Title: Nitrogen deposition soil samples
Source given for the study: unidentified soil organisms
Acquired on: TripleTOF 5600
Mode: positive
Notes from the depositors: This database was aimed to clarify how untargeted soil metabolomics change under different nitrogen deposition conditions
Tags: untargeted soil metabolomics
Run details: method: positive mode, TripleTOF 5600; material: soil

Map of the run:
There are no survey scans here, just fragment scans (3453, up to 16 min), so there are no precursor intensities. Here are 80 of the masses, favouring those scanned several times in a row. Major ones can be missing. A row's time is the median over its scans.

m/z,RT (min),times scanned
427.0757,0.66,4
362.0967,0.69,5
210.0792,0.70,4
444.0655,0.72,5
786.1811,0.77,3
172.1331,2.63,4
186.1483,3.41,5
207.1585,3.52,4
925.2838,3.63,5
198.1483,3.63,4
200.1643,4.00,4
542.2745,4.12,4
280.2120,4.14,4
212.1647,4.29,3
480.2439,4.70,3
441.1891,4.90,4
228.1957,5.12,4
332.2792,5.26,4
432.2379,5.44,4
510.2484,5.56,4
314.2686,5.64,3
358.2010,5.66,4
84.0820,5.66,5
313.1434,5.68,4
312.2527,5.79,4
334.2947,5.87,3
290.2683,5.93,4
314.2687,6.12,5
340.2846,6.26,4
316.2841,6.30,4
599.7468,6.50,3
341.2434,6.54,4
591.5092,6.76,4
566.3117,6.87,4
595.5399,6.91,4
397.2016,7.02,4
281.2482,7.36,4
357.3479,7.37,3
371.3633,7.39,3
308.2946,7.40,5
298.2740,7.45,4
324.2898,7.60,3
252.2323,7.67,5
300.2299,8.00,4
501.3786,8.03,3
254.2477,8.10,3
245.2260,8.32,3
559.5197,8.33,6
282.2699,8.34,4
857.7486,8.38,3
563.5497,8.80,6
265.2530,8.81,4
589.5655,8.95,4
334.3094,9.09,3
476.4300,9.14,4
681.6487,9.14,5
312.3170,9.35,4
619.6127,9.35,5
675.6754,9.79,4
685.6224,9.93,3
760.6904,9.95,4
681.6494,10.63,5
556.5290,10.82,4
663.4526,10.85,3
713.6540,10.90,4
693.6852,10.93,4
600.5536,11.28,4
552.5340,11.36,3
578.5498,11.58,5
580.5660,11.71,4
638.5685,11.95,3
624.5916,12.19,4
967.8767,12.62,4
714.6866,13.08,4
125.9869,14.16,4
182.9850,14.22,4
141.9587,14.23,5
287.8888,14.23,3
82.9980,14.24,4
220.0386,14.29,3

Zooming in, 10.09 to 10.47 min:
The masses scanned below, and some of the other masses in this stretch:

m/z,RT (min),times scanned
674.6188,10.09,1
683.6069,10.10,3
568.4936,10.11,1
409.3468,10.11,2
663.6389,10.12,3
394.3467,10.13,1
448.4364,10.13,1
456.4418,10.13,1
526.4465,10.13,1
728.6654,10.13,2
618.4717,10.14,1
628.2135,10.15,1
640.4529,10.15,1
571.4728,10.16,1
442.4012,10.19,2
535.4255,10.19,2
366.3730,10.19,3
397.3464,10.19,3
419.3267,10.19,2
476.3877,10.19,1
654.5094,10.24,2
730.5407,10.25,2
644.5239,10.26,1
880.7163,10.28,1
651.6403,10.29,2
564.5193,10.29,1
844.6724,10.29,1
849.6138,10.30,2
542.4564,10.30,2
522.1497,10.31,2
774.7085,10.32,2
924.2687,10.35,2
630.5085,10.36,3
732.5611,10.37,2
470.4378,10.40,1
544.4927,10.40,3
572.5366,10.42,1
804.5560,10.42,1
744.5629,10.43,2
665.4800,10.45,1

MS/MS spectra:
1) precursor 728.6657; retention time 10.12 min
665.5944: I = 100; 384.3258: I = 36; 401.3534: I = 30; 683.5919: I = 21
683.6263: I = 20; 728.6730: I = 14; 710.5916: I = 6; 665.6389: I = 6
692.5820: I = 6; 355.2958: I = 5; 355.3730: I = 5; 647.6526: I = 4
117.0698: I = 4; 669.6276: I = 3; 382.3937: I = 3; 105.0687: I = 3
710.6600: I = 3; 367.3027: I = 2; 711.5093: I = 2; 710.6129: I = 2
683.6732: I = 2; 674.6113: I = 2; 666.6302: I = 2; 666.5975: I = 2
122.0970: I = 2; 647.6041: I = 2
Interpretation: Candidate ion formulas, none certain: C46H86N3O3+ 0.43.

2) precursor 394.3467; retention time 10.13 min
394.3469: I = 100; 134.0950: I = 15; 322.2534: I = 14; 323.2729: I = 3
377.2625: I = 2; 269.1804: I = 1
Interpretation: The ion is C28H44N+. This scan alone may not settle the call.

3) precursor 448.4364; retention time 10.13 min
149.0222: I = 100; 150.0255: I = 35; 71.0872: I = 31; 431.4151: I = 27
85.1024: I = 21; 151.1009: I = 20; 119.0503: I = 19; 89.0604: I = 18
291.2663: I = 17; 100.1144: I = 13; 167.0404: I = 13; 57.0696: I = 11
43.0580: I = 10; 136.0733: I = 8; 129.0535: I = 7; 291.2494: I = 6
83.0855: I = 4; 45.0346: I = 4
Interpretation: Small ions: 89.0604 C4H9O2+, 57.0696 C4H9+.

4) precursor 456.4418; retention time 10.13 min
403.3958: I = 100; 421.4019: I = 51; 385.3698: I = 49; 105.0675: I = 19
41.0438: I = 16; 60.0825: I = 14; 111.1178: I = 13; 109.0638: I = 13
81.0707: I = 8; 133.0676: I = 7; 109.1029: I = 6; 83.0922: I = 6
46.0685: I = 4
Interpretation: Best ion formula, uncertain: C28H58NO3+. Confidence 0.84.
Peak assignments:
  81.0707: C6H9+
  109.0638: C7H9O+
  111.1178: C8H15+
  403.3958: C28H51O+ loss of 2 H2O + NH3
  421.4019: C28H53O2+ loss of H2O + NH3

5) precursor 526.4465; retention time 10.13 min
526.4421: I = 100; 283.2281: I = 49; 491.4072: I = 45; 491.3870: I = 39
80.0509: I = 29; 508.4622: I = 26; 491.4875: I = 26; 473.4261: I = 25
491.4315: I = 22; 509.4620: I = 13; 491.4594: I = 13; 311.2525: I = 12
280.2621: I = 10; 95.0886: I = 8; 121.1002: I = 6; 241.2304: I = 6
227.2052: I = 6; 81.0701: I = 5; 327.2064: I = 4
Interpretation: Best ion formula, uncertain: C31H60NO5+.

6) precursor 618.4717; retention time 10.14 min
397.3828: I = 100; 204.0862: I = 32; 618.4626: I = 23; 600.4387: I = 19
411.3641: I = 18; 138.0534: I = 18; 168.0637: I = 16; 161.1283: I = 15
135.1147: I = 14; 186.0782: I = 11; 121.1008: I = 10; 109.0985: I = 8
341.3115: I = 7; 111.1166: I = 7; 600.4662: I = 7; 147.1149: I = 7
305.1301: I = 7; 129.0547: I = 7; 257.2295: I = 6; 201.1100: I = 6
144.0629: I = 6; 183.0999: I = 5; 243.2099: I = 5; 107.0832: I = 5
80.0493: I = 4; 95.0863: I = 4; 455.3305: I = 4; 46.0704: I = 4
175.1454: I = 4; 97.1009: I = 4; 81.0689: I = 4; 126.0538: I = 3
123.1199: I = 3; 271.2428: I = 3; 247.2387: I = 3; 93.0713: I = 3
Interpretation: C37H64NO6+; most likely C37H63NO6 as [M+H]+. No structure assigned. Confidence 0.82.
Peak assignments:
  80.0493: C5H6N+
  95.0863: C7H11+
  111.1166: C8H15+
  121.1008: C9H13+
  129.0547: C6H9O3+
  204.0862: C8H14NO5+
  243.2099: C18H27+
  397.3828: C29H49+
  411.3641: C29H47O+
  600.4387: C37H60O6+•

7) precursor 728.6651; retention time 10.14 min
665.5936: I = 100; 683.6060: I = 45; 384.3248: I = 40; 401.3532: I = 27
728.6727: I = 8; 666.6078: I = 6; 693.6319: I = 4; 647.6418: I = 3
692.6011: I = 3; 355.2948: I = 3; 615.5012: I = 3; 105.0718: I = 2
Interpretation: Precursor loses C2H7N to 683.6060. Candidate ion formulas, none certain: C46H86N3O3+ 0.11.

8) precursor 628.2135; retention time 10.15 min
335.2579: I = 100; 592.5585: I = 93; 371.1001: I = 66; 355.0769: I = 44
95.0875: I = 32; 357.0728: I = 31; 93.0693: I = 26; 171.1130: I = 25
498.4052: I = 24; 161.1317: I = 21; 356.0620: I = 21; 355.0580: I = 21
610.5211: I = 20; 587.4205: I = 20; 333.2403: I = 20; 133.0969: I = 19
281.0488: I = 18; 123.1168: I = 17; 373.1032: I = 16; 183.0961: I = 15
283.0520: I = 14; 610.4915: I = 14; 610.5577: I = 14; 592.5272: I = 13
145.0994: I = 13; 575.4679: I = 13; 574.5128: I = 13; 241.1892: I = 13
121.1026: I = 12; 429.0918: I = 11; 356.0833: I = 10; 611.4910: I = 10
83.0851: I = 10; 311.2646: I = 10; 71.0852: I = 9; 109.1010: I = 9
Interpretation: Small ions: 161.1317 C12H17+, 133.0969 C5H13N2O2+, 123.1168 C9H15+, 109.1010 C8H13+, 93.0693 C7H9+, 83.0851 C6H11+, 71.0852 C5H11+.

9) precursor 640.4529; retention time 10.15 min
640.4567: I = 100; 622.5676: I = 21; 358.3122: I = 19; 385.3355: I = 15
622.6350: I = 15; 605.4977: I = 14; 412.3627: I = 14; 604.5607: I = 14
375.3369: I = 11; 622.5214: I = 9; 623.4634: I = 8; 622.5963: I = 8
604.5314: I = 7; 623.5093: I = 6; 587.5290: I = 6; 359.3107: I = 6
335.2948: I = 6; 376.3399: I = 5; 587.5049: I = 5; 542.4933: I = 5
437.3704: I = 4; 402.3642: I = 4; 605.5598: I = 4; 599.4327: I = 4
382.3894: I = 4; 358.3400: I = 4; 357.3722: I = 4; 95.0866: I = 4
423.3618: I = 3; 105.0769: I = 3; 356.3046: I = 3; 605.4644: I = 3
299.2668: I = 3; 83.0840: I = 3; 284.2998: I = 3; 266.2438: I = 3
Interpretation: Comes out with scan 6, and together they fit one molecule, C37H63NO6, as [M+H]+ there and [M+Na]+ here. The ion is then C37H63NNaO6+.

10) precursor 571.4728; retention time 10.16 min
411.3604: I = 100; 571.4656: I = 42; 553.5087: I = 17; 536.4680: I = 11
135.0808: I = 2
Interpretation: Candidate ion formulas, none certain: C37H63O4+ 0.45.

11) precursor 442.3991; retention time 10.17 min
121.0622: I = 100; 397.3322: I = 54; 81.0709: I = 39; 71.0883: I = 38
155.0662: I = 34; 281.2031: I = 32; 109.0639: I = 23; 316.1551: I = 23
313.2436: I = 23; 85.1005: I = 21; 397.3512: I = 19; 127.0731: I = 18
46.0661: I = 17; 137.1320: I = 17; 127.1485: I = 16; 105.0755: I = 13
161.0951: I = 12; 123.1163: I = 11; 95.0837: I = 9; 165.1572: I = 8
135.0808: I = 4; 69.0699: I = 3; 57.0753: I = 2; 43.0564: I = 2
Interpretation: Small ions: 137.1320 C10H17+, 127.1485 C9H19+, 123.1163 C9H15+, 85.1005 C6H13+, 81.0709 C6H9+, 46.0661 C2H8N+.

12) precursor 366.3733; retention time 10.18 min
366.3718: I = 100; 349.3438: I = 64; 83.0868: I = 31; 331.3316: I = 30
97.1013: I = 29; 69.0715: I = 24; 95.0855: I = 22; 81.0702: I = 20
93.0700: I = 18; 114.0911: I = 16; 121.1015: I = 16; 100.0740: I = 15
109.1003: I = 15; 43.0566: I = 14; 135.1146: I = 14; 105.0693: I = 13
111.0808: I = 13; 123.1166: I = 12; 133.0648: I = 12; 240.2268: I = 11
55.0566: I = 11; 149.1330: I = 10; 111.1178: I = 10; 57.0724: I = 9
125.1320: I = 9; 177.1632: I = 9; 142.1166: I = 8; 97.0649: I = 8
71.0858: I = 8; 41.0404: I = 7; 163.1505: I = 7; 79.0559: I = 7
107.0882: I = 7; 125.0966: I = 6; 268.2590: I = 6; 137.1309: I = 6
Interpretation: The ion is C24H48NO+.

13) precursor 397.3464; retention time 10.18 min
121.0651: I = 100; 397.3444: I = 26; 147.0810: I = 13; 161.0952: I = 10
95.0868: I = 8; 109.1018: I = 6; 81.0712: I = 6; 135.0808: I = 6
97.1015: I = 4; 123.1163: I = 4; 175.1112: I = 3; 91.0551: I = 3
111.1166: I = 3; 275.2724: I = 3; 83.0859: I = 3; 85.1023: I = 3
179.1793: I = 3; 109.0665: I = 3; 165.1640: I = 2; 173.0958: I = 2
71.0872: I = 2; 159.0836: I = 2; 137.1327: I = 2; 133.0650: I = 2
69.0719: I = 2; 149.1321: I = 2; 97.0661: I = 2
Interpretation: C28H45O+; most likely C28H44O as [M+H]+. No structure assigned. Confidence 0.75.
Peak assignments:
  97.1015: C7H13+
  109.1018: C8H13+
  121.0651: C8H9O+
  123.1163: C9H15+
  135.0808: C9H11O+
  147.0810: C10H11O+
  161.0952: C11H13O+
  397.3444: precursor
Ranked candidates for C28H44O [M+H]+:
  CC(C)C(C)CCC(C)C1CCC2C3CCC4=CC(=O)C=CC4(C)C3CCC12C (in silico): 0.10
  CCC(CCC(C)C1CCC2C1CCC1C2CCC2=CC(=O)C=CC21C)C(C)C: 0.06
  none of these: 0.84

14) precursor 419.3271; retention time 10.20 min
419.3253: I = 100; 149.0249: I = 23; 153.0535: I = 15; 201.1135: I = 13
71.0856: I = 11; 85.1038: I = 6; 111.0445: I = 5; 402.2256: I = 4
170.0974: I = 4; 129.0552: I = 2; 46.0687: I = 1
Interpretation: Comes out with scan 13, and the two masses fit one molecule, C28H44O, as [M+H]+ there and [M+Na]+ here. The ion is then C28H44NaO+.

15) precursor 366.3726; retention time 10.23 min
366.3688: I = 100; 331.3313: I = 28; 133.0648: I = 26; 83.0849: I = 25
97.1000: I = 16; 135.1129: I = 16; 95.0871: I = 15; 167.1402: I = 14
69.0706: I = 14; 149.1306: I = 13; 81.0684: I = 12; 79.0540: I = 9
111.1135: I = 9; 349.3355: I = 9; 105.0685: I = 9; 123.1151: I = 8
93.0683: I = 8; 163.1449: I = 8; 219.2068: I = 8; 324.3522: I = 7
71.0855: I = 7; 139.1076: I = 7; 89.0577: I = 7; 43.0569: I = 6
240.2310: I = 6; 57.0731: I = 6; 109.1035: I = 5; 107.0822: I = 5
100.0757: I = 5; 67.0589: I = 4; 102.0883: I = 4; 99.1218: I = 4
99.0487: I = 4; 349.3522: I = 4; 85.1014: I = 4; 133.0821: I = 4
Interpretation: Small ions: 85.1014 C6H13+, 83.0849 C6H11+, 79.0540 C6H7+, 71.0855 C5H11+, 69.0706 C5H9+.

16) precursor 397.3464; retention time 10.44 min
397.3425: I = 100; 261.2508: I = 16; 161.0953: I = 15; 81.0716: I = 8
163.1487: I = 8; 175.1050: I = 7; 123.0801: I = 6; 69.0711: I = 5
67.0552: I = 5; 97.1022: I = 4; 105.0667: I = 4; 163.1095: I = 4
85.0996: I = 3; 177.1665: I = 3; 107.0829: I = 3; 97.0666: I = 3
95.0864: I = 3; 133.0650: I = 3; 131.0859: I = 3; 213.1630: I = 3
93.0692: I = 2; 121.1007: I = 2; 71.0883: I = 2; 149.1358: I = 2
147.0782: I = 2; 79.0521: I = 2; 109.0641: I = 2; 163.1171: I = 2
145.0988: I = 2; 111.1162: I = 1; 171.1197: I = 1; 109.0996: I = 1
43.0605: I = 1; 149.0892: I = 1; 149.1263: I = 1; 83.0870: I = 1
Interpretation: Small ions: 163.1487 C12H19+, 131.0859 C10H11+, 121.1007 C9H13+, 111.1162 C8H15+, 97.1022 C7H13+, 95.0864 C7H11+, 93.0692 C7H9+, 67.0552 C5H7+.

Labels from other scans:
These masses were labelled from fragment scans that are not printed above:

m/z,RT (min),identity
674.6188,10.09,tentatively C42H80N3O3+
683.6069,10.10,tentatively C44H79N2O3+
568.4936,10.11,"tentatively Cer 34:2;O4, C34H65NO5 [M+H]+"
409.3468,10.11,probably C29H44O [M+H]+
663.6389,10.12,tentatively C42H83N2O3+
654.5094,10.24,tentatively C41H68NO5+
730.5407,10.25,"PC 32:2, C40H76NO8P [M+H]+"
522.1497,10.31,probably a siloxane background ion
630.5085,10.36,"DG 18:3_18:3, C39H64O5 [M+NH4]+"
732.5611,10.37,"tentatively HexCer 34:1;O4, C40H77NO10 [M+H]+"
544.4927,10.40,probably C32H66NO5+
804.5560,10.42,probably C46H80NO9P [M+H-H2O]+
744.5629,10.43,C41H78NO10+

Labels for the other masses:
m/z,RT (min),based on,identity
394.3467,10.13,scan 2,probably C28H44N+
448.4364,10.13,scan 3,unlabelled
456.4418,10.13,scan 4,tentatively C28H58NO3+
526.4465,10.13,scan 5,tentatively C31H60NO5+
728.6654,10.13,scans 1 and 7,unlabelled
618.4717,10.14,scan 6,probably C37H63NO6 [M+H]+
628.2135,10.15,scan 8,unlabelled
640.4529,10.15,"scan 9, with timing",probably [M+Na]+ of the molecule that gives 618.4717 (C37H63NO6)
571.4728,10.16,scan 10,unlabelled
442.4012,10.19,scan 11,unlabelled
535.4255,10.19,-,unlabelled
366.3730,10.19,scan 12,probably C24H48NO+
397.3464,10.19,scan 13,probably C28H44O [M+H]+
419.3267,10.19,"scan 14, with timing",probably [M+Na]+ of the molecule that gives 397.3464 (C28H44O)
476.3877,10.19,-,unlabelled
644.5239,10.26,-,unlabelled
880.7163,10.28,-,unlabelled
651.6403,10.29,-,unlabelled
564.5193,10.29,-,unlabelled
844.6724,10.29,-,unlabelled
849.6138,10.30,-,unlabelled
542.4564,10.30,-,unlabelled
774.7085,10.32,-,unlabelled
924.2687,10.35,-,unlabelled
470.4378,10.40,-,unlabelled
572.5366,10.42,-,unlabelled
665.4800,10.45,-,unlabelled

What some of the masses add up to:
- At 10.14 min, 2 masses probably come from one molecule, C37H63NO6: 618.4717 [M+H]+ and 640.4529 [M+Na]+.
- At 10.19 min, 2 masses probably come from one molecule, C28H44O: 397.3464 [M+H]+ and 419.3267 [M+Na]+.